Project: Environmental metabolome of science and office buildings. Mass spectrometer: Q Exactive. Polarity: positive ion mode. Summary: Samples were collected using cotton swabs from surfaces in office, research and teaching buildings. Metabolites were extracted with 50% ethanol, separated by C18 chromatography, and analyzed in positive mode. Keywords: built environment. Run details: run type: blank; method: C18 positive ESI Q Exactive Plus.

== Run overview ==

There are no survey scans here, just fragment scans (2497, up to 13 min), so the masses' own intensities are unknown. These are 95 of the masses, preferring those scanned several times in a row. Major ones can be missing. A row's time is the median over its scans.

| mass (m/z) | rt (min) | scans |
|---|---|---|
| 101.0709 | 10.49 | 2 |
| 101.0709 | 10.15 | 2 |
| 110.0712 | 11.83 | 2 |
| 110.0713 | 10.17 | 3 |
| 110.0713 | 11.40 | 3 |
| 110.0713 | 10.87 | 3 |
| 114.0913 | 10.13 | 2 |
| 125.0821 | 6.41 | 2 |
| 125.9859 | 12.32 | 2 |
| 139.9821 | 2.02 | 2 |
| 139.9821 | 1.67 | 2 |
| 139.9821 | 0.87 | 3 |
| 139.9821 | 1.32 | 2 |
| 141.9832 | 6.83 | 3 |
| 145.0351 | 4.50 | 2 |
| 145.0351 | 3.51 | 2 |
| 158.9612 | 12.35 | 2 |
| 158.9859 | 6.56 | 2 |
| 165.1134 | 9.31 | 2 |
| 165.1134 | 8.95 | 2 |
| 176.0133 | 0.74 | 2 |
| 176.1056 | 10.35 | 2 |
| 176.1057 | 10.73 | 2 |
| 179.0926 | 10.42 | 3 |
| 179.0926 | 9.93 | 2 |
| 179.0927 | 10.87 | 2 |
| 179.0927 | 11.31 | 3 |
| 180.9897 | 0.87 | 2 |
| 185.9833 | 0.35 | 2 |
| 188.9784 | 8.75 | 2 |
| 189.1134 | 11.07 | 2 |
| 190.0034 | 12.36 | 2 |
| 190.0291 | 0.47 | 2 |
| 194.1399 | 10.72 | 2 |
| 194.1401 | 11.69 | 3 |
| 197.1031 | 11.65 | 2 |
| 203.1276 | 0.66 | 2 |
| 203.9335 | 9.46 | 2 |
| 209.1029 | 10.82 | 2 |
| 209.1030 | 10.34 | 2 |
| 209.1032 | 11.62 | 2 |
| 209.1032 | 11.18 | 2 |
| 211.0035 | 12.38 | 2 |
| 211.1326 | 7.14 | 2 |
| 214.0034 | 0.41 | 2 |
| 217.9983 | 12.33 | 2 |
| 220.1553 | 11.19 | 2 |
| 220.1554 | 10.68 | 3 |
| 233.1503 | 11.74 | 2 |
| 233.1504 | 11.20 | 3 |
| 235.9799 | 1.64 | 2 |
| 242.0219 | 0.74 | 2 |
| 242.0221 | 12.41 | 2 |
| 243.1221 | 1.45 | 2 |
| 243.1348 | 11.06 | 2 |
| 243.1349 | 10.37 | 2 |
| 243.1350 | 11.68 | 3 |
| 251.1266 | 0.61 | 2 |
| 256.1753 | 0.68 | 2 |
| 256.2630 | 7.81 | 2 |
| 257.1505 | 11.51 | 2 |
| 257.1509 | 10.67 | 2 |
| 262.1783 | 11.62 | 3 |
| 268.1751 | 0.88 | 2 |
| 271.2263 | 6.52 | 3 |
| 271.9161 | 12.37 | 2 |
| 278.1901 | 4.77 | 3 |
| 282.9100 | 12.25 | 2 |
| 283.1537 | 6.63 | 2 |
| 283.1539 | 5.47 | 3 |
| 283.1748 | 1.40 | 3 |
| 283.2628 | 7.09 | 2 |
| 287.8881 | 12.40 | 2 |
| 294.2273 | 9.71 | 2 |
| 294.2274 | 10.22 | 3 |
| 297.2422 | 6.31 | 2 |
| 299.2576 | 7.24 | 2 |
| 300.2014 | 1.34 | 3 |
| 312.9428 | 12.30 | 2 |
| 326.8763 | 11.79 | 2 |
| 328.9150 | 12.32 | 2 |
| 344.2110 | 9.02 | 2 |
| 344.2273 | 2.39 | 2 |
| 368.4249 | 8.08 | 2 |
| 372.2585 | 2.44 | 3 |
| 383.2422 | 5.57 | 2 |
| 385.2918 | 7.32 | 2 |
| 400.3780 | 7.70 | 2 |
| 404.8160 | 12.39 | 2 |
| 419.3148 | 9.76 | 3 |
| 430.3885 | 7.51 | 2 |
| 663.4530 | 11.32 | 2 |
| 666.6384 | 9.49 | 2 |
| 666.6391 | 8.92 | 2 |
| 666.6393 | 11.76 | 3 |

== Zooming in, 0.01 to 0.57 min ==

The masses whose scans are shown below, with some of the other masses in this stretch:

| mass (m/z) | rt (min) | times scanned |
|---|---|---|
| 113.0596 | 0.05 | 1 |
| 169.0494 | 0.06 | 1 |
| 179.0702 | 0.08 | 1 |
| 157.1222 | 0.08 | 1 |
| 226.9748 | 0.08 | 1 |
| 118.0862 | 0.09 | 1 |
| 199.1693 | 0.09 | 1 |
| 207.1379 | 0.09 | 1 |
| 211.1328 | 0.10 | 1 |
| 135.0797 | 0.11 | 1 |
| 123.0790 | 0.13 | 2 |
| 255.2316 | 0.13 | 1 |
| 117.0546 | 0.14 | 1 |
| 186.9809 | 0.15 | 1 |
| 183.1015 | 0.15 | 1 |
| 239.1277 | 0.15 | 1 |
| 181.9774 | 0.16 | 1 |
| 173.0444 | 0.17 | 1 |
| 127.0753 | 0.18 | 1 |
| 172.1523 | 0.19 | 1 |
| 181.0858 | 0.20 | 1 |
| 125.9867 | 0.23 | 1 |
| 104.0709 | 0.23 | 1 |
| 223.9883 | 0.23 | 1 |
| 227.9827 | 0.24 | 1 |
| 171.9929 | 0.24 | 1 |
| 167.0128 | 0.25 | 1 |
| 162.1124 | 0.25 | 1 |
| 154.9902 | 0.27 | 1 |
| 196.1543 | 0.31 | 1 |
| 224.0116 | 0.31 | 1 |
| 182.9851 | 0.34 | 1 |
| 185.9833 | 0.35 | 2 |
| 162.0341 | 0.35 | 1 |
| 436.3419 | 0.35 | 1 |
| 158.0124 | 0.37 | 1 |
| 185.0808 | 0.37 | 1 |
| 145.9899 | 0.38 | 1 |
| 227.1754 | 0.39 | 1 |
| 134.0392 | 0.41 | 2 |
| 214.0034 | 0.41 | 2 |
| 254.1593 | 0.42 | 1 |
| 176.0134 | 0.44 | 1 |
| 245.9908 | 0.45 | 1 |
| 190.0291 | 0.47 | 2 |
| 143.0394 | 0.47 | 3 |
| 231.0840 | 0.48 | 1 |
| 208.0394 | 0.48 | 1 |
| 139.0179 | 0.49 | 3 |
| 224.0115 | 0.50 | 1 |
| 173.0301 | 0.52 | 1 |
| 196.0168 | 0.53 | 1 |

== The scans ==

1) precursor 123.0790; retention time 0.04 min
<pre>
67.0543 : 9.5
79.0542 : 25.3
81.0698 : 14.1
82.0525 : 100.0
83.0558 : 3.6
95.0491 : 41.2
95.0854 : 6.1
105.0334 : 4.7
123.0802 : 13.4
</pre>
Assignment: Ion formula C8H11O+; adduct and structure open.

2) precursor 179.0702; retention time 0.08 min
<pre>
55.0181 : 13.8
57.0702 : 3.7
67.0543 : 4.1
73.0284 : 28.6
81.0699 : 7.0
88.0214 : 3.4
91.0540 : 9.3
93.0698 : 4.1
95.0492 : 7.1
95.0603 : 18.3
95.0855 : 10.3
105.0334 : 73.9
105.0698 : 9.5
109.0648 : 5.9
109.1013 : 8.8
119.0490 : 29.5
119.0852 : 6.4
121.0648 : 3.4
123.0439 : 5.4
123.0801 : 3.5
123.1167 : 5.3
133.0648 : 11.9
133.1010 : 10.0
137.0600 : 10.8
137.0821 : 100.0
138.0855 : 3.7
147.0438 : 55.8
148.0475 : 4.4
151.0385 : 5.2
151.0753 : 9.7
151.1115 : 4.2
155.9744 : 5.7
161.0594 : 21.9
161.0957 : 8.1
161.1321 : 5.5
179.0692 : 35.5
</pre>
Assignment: Ion formula C10H11O3+; adduct and structure open. Estimated probability 1.00.
Peak formulas, by exact mass:
  179.0692 precursor
  161.0594 C10H9O2+
  151.0753 C9H11O2+
  151.0385 C8H7O3+
  147.0438 C9H7O2+
  137.0600 C8H9O2+
  133.0648 C9H9O+
  123.0439 C7H7O2+
  119.0490 C8H7O+
  109.0648 C7H9O+
  105.0698 C8H9+
  105.0334 C7H5O+
  95.0855 C7H11+
  95.0492 C6H7O+
  93.0698 C7H9+
  91.0540 C7H7+
  81.0699 C6H9+
  73.0284 C3H5O2+
  67.0543 C5H7+
  55.0181 C3H3O+

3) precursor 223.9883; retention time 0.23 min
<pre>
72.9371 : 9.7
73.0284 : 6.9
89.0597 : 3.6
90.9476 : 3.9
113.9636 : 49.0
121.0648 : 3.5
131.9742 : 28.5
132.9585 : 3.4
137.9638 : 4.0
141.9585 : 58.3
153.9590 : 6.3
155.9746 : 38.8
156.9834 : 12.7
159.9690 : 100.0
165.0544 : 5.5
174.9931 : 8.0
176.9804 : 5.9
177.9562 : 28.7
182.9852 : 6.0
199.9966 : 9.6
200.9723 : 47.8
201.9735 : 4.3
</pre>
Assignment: Reads as inorganic or metal-containing ion. Estimated probability 0.80.

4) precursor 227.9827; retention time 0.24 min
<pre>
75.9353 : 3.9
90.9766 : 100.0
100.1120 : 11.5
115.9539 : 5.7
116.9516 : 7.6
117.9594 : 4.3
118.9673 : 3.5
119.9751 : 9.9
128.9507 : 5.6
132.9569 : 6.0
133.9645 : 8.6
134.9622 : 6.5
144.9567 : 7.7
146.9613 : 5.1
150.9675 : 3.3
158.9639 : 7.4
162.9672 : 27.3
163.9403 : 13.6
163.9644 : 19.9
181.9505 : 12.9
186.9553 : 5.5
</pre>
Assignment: Reads as inorganic or metal-containing ion. Estimated probability 0.80.

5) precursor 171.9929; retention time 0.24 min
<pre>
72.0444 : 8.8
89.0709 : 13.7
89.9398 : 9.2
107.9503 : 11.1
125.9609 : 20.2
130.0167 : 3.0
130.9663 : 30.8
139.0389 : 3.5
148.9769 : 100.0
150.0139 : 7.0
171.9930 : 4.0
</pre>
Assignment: Reads as inorganic or metal-containing ion. Estimated probability 0.80.

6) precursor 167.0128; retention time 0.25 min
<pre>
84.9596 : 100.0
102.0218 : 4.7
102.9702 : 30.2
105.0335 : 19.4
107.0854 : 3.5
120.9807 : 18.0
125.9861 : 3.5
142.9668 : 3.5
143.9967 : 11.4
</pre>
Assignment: Reads as inorganic or metal-containing ion. This scan alone may not settle the call. Estimated probability 0.78.

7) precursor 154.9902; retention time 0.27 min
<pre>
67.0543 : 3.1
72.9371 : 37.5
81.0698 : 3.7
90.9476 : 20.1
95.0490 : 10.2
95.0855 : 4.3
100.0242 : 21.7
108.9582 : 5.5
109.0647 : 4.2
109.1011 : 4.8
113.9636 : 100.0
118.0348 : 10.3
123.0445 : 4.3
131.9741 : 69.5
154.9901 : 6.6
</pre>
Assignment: Reads as inorganic or metal-containing ion. Estimated probability 0.80.

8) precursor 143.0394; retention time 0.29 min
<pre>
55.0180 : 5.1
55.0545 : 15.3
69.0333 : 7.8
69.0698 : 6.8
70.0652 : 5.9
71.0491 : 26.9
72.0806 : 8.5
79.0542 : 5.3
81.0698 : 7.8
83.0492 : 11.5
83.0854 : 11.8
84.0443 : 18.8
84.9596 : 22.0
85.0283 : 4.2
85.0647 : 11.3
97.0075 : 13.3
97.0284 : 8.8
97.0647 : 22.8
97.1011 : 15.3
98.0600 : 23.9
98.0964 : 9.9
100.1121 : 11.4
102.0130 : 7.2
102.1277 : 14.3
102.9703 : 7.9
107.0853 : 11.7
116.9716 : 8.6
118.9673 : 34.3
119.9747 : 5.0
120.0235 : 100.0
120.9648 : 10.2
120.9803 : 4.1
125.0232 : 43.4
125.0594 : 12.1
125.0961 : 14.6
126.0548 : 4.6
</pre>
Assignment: Low-mass fragments fit 98.0600 C5H8NO+, 97.0647 C6H9O+, 84.0443 C4H6NO+, 83.0492 C5H7O+, 81.0698 C6H9+, 79.0542 C6H7+, 71.0491 C4H7O+, 70.0652 C4H8N+, 69.0698 C5H9+, 69.0333 C4H5O+. Formula: undetermined. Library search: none.

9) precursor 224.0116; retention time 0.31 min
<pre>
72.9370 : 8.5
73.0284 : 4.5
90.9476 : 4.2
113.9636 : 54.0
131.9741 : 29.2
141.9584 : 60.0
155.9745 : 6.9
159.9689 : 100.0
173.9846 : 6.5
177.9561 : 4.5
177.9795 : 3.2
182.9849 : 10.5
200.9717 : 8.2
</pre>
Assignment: Reads as inorganic or metal-containing ion. Estimated probability 0.80.

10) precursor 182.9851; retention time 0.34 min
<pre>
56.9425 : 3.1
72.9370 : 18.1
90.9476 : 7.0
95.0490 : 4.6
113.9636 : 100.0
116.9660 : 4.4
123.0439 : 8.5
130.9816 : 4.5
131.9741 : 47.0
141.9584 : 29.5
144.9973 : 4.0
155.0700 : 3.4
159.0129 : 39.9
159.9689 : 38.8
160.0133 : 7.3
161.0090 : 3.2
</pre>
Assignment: Probably not a sample metabolite as such: iron adduct ion, FeC5H7N2O2+. Estimated probability 0.93.

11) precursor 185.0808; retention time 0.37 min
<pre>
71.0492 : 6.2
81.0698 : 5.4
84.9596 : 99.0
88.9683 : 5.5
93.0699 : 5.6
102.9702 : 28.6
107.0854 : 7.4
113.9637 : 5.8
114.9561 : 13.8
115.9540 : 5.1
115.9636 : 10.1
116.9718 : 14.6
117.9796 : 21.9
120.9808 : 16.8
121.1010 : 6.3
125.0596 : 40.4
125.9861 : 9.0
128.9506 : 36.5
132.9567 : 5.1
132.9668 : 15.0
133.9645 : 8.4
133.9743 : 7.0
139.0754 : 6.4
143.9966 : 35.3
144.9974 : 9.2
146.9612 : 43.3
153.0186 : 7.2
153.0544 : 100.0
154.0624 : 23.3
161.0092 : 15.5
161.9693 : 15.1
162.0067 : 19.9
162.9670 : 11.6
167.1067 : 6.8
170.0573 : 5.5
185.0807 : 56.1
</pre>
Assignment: Ion formula C9H13O4+; adduct and structure open. This scan alone may not settle the call. Much of the strong signal is not assigned to this ion.

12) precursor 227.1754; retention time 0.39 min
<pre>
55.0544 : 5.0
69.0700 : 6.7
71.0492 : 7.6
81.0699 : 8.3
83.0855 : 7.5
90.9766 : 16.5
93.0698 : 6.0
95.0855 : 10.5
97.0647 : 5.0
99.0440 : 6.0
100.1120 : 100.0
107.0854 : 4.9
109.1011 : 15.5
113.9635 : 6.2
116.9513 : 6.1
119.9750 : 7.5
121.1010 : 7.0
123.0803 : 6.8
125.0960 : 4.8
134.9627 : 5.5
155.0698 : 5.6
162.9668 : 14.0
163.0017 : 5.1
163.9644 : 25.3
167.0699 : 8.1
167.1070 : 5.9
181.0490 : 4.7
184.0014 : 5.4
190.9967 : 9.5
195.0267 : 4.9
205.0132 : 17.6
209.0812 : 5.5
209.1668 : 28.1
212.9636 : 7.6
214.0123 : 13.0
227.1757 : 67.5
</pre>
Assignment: Best ion formula, uncertain: C12H23N2O2+. Estimated probability 0.83.
Peak formulas, by exact mass:
  227.1757 precursor
  167.1070 C10H15O2+
  125.0960 C8H13O+
  123.0803 C8H11O+
  121.1010 C9H13+
  109.1011 C8H13+
  107.0854 C8H11+
  100.1120 C6H14N+
  99.0440 C5H7O2+
  97.0647 C6H9O+
  95.0855 C7H11+
  93.0698 C7H9+
  83.0855 C6H11+
  81.0699 C6H9+
  71.0492 C4H7O+
  69.0700 C5H9+
  55.0544 C4H7+

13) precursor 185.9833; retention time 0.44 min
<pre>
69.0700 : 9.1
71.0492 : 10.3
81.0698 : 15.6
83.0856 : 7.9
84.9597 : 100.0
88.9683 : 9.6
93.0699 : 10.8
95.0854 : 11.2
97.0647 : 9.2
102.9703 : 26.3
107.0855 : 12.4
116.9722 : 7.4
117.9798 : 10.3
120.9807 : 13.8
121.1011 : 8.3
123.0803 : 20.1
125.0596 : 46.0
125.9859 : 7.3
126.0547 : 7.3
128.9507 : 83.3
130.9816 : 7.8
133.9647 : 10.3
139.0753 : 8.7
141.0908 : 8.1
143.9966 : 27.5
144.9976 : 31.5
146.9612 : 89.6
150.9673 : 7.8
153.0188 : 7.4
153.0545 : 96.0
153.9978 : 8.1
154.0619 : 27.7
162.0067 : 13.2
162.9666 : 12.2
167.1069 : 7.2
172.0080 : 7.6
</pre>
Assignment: Reads as inorganic or metal-containing ion. This scan alone may not settle the call. Estimated probability 0.78.

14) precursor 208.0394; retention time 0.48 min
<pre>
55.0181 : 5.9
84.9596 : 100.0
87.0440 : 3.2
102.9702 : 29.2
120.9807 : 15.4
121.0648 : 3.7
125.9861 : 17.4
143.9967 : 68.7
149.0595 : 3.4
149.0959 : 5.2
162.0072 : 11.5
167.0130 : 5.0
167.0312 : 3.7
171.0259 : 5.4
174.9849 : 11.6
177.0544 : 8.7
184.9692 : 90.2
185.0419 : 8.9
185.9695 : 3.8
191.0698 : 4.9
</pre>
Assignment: Probably not a sample metabolite as such: calcium adduct ion, CaC7H10N3O2+. This scan alone may not settle the call. Estimated probability 0.79.

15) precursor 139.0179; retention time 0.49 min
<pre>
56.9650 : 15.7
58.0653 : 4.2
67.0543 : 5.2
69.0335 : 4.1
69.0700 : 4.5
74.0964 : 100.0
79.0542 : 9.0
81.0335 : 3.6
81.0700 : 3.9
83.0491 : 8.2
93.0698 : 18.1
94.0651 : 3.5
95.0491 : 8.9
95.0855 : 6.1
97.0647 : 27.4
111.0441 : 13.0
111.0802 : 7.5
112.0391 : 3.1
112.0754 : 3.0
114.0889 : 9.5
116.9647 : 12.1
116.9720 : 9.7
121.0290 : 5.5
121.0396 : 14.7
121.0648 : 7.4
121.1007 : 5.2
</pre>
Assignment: Formula: undetermined. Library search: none.

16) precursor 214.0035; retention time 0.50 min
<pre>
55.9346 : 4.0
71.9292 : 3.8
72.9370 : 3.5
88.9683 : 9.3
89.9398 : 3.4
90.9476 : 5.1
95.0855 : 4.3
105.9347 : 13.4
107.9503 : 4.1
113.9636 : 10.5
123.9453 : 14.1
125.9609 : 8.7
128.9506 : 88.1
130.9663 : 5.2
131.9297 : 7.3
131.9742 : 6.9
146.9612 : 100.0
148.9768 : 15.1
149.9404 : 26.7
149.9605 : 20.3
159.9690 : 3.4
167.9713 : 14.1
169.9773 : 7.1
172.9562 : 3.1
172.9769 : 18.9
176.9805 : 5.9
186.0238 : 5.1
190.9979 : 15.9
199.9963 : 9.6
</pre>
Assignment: Reads as inorganic or metal-containing ion. Estimated probability 0.80.

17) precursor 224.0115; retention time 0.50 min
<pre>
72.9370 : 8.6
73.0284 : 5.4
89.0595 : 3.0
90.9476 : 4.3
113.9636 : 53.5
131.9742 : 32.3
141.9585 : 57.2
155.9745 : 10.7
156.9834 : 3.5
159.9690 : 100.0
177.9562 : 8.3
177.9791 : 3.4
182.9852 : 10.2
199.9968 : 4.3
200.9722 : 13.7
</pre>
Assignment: Reads as inorganic or metal-containing ion. Estimated probability 0.80.

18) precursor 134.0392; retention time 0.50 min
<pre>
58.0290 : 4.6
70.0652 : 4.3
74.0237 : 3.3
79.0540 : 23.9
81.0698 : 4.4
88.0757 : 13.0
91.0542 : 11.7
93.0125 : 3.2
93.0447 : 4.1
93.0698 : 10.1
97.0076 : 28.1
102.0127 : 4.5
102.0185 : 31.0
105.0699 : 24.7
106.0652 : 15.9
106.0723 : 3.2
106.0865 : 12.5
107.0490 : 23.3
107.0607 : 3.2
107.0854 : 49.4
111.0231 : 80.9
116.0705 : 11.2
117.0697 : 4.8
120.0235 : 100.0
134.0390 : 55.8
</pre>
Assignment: Formula: undetermined. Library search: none.

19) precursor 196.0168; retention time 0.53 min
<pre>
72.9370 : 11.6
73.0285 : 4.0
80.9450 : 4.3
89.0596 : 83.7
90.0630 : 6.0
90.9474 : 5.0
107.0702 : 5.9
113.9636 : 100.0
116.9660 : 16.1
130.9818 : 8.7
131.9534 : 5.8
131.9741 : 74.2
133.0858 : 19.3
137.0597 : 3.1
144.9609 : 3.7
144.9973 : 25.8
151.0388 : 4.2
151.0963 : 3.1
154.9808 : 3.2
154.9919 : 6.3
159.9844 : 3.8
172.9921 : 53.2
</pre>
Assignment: Reads as metal adduct ion. Estimated probability 0.68.

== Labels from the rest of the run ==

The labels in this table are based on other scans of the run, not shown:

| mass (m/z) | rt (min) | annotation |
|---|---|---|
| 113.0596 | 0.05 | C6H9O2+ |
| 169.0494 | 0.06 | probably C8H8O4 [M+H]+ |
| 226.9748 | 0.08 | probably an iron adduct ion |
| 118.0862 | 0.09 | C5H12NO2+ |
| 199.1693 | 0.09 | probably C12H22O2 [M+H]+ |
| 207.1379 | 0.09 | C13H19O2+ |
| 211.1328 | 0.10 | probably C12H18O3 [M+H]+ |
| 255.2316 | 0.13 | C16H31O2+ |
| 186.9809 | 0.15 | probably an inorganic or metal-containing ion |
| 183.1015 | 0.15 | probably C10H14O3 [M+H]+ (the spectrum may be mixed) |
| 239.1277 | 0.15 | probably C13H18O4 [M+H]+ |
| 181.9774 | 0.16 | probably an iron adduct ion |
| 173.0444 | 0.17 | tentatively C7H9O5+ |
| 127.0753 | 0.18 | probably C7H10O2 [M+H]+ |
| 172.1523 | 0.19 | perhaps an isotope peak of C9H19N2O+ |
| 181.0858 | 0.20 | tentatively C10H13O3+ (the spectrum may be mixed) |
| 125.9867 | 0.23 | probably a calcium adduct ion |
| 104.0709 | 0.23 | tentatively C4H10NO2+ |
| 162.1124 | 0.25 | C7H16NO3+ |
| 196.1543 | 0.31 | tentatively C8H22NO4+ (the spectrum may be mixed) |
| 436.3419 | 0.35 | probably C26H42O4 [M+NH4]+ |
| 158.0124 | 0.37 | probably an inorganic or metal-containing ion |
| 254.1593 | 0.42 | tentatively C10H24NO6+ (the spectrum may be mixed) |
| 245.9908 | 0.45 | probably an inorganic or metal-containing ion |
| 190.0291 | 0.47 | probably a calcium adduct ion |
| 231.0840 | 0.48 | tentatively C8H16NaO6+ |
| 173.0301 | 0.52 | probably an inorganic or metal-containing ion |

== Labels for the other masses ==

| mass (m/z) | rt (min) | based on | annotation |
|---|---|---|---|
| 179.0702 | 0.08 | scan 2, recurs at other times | C10H11O3+ (perhaps background, or a peak's tail) |
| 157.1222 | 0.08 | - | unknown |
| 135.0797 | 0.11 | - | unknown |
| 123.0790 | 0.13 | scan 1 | probably C8H11O+ |
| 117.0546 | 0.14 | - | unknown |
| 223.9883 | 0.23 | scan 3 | probably an inorganic or metal-containing ion |
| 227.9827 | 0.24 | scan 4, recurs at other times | probably an inorganic or metal-containing ion (perhaps background, or a peak's tail) |
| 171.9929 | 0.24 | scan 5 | probably an inorganic or metal-containing ion |
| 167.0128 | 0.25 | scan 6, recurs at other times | probably an inorganic or metal-containing ion (perhaps background, or a peak's tail) |
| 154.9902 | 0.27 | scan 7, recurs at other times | probably an inorganic or metal-containing ion (perhaps background, or a peak's tail) |
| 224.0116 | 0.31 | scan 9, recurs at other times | probably an inorganic or metal-containing ion (perhaps background, or a peak's tail) |
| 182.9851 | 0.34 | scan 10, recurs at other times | probably an iron adduct ion (perhaps background, or a peak's tail) |
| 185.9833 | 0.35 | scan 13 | probably an inorganic or metal-containing ion |
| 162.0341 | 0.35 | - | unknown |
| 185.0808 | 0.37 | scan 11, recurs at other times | probably C9H13O4+ (the spectrum may be mixed) (perhaps background, or a peak's tail) |
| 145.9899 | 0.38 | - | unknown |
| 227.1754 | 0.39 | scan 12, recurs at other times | tentatively C12H23N2O2+ (perhaps background, or a peak's tail) |
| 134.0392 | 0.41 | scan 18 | unknown |
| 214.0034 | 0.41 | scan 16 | probably an inorganic or metal-containing ion |
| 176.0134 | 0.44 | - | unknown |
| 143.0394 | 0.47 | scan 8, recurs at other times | unknown (perhaps background, or a peak's tail) |
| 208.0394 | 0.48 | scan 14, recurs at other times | probably a calcium adduct ion (perhaps background, or a peak's tail) |
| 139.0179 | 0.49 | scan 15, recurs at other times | unknown (perhaps background, or a peak's tail) |
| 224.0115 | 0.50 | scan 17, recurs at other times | probably an inorganic or metal-containing ion (perhaps background, or a peak's tail) |
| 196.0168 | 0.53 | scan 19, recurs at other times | probably a metal adduct ion (perhaps background, or a peak's tail) |